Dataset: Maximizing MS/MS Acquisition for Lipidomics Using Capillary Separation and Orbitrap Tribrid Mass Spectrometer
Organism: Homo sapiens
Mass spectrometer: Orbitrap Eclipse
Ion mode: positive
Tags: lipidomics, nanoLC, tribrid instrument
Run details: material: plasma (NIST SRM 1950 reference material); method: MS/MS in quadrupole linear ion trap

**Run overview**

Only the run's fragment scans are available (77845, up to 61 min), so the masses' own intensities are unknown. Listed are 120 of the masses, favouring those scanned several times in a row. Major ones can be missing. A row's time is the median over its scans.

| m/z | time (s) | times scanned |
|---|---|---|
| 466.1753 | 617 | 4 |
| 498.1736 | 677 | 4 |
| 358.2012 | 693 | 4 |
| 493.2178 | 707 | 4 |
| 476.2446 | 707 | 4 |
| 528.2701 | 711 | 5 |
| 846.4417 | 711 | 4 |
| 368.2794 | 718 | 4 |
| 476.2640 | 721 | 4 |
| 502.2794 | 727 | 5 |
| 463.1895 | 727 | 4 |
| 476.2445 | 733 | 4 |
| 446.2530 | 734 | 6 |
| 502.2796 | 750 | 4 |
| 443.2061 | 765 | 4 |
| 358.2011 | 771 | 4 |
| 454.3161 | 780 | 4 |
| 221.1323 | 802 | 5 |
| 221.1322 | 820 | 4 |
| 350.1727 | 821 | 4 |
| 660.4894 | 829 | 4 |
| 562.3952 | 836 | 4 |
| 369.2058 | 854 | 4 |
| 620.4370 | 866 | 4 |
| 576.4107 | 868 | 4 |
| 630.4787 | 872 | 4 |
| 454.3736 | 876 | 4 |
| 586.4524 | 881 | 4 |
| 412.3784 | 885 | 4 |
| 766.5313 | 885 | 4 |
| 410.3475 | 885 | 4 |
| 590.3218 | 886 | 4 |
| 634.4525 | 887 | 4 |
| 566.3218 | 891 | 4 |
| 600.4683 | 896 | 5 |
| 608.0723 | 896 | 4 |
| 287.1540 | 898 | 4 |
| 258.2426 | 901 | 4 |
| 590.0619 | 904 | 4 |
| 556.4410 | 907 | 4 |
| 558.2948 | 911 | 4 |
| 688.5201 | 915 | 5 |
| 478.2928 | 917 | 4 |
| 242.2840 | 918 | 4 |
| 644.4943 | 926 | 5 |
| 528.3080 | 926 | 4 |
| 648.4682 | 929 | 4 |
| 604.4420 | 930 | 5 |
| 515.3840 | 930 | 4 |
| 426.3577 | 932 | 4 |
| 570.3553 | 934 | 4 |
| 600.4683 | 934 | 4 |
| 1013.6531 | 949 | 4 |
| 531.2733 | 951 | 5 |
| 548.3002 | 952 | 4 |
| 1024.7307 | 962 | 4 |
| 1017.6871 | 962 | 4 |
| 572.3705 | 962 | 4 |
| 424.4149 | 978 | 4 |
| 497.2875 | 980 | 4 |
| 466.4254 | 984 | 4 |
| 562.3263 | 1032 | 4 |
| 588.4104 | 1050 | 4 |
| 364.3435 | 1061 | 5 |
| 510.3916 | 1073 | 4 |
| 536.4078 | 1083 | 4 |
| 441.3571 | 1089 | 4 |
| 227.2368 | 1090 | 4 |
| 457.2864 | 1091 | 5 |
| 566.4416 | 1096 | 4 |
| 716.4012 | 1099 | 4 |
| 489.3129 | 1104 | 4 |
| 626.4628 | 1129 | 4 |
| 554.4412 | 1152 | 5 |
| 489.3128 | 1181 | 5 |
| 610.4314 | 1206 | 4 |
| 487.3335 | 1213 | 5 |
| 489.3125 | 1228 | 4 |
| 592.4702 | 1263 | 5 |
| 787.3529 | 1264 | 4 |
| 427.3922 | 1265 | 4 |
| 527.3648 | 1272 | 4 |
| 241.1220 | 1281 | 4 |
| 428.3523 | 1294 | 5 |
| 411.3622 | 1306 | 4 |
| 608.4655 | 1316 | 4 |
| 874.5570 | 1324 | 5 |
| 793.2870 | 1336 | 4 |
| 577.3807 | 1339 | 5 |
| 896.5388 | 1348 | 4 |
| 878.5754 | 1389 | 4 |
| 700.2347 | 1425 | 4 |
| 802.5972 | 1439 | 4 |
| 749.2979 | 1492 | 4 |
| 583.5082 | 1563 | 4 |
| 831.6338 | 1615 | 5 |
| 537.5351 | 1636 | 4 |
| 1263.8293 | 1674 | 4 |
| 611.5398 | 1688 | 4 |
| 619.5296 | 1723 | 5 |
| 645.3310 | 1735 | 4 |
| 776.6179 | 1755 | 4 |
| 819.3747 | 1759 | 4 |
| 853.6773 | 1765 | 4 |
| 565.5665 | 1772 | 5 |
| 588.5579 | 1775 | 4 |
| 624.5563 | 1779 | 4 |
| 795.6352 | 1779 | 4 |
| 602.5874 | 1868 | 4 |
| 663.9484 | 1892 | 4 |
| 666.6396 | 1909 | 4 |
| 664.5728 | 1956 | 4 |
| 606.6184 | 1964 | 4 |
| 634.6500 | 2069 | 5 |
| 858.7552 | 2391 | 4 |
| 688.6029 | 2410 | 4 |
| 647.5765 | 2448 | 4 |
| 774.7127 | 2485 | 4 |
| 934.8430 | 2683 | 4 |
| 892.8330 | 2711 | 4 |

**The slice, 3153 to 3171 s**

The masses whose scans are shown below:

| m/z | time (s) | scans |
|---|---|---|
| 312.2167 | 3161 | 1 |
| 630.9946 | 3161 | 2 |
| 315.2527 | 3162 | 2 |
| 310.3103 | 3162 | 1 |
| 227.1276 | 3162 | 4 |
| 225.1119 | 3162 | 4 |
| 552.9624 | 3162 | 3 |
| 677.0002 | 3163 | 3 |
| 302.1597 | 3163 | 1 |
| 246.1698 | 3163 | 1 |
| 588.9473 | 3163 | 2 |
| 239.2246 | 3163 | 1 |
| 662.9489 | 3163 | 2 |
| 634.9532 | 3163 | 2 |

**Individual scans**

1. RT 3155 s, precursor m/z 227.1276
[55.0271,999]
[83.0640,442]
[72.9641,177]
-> Ion formula C12H19O4+; adduct and structure open. A better scan would help confirm this. Much of the strong signal is not assigned to this ion.

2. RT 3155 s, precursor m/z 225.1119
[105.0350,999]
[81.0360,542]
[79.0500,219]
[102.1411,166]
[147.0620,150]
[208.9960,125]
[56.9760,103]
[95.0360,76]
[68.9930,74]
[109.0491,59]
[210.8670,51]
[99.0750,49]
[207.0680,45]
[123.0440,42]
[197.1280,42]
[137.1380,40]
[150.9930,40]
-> Ion formula C12H17O4+; adduct and structure open. A better scan would help confirm this.

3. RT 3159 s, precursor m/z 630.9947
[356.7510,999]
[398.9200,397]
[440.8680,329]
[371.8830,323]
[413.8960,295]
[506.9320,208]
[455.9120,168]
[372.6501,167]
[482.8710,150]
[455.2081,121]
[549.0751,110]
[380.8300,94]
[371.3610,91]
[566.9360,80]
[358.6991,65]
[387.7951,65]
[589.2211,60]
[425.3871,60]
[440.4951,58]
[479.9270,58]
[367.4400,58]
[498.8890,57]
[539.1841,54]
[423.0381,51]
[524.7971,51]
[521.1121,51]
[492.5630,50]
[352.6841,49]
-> Reads as inorganic or metal-containing ion.

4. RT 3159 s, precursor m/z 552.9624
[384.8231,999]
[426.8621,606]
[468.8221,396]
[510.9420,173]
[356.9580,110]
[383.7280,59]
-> Reads as inorganic or metal-containing ion.

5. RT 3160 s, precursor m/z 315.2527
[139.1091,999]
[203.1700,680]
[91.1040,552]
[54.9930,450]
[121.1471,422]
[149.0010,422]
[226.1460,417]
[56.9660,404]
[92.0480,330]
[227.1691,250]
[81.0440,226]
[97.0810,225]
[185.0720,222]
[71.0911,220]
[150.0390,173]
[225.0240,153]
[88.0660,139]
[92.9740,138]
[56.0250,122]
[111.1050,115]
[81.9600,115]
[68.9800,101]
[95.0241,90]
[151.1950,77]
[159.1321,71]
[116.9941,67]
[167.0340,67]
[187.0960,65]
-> Formula: undetermined. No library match.

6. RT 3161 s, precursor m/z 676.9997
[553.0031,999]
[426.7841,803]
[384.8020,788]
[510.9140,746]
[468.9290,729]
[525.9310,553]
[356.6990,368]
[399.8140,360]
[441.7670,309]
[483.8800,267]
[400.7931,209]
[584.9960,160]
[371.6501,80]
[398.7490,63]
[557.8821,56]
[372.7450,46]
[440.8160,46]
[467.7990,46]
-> Reads as inorganic or metal-containing ion.

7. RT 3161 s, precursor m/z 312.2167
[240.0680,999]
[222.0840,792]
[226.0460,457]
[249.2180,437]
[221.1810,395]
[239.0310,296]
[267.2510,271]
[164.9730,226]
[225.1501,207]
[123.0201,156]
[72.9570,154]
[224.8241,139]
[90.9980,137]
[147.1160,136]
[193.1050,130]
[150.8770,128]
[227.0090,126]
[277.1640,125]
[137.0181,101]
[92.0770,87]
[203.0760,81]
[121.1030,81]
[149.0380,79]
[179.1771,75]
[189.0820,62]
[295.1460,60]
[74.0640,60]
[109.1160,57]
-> Tentative composition C17H30NO4+. Much of the strong signal is not assigned to this ion.

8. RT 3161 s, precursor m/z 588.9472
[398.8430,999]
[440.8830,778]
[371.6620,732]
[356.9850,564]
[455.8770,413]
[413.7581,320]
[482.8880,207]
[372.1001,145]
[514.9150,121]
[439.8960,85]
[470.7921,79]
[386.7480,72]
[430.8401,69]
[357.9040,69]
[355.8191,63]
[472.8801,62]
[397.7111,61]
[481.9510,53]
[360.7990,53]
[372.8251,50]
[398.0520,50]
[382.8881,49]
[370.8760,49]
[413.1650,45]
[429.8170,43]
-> Reads as inorganic or metal-containing ion.

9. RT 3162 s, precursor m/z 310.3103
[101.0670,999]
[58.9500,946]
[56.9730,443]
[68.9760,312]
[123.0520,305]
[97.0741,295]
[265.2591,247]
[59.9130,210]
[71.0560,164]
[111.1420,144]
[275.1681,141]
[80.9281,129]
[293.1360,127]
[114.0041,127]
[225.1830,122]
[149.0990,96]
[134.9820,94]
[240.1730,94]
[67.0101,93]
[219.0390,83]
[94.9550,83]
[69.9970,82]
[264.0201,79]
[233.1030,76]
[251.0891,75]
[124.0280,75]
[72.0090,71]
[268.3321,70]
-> Tentative composition C20H40NO+. Much of the strong signal is not assigned to this ion.

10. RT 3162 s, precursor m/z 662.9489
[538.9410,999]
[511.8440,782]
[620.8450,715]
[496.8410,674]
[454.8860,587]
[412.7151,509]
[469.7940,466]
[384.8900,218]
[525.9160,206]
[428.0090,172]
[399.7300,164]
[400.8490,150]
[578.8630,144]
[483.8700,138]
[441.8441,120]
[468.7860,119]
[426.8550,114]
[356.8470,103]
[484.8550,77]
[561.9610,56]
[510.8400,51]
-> Reads as inorganic or metal-containing ion.

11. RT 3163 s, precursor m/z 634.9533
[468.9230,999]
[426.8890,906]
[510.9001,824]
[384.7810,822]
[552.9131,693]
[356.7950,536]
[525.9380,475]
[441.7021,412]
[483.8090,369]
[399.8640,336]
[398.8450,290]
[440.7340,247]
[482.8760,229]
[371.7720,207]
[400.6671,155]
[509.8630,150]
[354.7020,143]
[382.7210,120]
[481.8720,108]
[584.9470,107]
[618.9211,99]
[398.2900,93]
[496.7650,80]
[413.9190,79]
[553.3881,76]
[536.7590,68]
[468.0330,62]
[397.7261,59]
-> Reads as inorganic or metal-containing ion.

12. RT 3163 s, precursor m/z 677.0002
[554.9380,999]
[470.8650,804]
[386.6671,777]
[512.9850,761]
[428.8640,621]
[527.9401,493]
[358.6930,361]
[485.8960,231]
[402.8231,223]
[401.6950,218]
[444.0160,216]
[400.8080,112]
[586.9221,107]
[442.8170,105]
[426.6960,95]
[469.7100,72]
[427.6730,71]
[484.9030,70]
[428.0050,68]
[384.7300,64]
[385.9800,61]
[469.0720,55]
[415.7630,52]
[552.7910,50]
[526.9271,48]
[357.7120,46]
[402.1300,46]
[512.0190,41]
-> Reads as inorganic or metal-containing ion.

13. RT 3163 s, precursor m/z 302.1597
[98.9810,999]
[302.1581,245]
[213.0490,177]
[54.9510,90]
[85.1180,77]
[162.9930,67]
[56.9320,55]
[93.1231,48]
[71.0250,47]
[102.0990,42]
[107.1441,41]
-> Ion formula C14H24NO6+; adduct and structure open. A better scan would help confirm this. Much of the strong signal is not assigned to this ion.

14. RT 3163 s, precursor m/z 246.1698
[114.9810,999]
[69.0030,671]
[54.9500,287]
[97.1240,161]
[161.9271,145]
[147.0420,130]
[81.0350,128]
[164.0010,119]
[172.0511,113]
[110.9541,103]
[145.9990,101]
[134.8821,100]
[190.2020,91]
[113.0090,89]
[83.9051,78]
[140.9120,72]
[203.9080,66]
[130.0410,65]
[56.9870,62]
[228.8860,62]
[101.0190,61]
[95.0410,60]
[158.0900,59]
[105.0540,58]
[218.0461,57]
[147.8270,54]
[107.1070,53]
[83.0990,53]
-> Tentative composition C12H24NO4+. A better scan would help confirm this. Much of the strong signal is not assigned to this ion.

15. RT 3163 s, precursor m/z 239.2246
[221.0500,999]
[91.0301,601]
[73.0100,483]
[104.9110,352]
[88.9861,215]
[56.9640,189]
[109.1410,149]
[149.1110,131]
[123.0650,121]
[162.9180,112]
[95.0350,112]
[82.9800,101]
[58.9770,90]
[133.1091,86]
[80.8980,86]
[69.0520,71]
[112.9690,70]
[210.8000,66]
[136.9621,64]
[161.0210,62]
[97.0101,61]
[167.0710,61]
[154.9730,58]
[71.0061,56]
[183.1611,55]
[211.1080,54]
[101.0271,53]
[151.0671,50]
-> Formula: undetermined. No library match.

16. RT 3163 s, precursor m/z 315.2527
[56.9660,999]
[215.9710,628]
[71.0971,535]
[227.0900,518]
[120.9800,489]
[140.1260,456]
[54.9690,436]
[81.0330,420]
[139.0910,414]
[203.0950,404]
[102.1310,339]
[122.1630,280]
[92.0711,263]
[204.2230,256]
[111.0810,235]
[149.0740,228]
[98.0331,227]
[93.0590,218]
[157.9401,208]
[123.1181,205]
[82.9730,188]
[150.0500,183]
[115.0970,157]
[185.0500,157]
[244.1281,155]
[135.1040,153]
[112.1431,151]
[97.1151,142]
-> Formula: undetermined. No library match.

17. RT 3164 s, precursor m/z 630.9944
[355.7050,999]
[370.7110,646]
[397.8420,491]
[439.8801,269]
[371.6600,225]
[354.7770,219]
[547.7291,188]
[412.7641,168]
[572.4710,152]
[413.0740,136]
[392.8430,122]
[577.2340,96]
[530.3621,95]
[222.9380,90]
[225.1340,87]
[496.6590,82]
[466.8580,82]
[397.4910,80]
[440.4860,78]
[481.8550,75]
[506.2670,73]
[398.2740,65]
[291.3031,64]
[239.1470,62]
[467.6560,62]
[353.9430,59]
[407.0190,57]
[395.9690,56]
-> Reads as inorganic or metal-containing ion.

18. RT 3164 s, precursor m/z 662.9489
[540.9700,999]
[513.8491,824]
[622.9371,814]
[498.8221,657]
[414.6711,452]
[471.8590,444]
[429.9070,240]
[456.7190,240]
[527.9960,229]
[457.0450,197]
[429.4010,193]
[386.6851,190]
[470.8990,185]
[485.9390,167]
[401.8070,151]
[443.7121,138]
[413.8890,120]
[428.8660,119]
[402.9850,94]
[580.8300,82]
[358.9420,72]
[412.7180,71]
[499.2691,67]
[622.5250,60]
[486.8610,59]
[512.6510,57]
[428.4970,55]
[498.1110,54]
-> Reads as inorganic or metal-containing ion.

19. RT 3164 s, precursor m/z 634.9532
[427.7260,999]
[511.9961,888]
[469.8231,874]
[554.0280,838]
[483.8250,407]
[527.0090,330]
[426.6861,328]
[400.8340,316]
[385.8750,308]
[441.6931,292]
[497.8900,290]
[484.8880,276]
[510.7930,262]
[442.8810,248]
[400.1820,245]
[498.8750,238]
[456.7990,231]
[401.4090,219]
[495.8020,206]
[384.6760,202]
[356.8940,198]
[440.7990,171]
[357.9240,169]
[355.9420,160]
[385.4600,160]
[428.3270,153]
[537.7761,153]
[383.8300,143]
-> Reads as inorganic or metal-containing ion.

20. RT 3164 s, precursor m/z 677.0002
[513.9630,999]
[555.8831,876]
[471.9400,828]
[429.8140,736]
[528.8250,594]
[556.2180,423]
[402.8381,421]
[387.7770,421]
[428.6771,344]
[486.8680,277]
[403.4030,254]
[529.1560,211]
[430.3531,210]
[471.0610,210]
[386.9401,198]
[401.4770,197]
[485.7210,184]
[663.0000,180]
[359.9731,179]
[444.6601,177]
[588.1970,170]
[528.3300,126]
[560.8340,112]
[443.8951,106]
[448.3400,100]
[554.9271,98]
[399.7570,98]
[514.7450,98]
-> Reads as inorganic or metal-containing ion.

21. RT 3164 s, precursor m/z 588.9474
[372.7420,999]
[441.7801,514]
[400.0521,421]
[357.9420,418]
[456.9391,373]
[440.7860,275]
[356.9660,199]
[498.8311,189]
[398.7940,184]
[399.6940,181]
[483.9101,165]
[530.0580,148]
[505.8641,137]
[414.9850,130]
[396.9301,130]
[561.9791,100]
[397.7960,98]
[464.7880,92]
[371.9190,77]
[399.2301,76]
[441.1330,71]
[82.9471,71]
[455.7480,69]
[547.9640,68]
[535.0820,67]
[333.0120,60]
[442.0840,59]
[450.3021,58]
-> Reads as inorganic or metal-containing ion.

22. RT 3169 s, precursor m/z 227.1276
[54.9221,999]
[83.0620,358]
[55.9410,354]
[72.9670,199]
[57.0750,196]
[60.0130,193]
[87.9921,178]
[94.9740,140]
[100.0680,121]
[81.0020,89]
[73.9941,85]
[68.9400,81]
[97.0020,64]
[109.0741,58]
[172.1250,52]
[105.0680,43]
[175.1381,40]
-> Ion formula C12H19O4+; adduct and structure open. A better scan would help confirm this. Much of the strong signal is not assigned to this ion.

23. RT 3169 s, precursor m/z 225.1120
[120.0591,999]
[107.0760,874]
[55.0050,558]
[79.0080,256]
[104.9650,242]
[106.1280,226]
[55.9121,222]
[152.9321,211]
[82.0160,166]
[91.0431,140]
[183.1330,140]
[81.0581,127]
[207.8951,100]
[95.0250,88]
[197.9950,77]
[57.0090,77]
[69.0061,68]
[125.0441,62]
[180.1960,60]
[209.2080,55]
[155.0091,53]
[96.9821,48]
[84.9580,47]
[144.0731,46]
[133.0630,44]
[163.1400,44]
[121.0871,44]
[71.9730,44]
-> Ion formula C12H17O4+; adduct and structure open. A better scan would help confirm this. Much of the strong signal is not assigned to this ion.

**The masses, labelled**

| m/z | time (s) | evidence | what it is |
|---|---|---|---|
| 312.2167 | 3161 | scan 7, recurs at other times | tentatively C17H30NO4+ (the spectrum may be mixed) (perhaps background, or a peak's tail) |
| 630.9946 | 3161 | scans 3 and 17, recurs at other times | probably an inorganic or metal-containing ion (perhaps background, or a peak's tail) |
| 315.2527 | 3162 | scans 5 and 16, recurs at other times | unlabelled (perhaps background, or a peak's tail) |
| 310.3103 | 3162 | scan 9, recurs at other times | tentatively C20H40NO+ (the spectrum may be mixed) (perhaps background, or a peak's tail) |
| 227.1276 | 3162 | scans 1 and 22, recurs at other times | probably C12H19O4+ (the spectrum may be mixed) (perhaps background, or a peak's tail) |
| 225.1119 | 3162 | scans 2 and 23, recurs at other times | probably C12H17O4+ (perhaps background, or a peak's tail) |
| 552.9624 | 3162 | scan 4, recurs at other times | probably an inorganic or metal-containing ion (perhaps background, or a peak's tail) |
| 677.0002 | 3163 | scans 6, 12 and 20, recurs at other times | probably an inorganic or metal-containing ion (perhaps background, or a peak's tail) |
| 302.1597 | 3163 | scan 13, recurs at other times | probably C14H24NO6+ (the spectrum may be mixed) (perhaps background, or a peak's tail) |
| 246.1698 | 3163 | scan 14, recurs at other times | tentatively C12H24NO4+ (the spectrum may be mixed) (perhaps background, or a peak's tail) |
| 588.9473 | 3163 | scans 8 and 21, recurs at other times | probably an inorganic or metal-containing ion (perhaps background, or a peak's tail) |
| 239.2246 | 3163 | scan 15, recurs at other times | unlabelled (perhaps background, or a peak's tail) |
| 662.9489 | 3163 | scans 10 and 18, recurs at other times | probably an inorganic or metal-containing ion (perhaps background, or a peak's tail) |
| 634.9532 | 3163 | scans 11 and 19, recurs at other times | probably an inorganic or metal-containing ion (perhaps background, or a peak's tail) |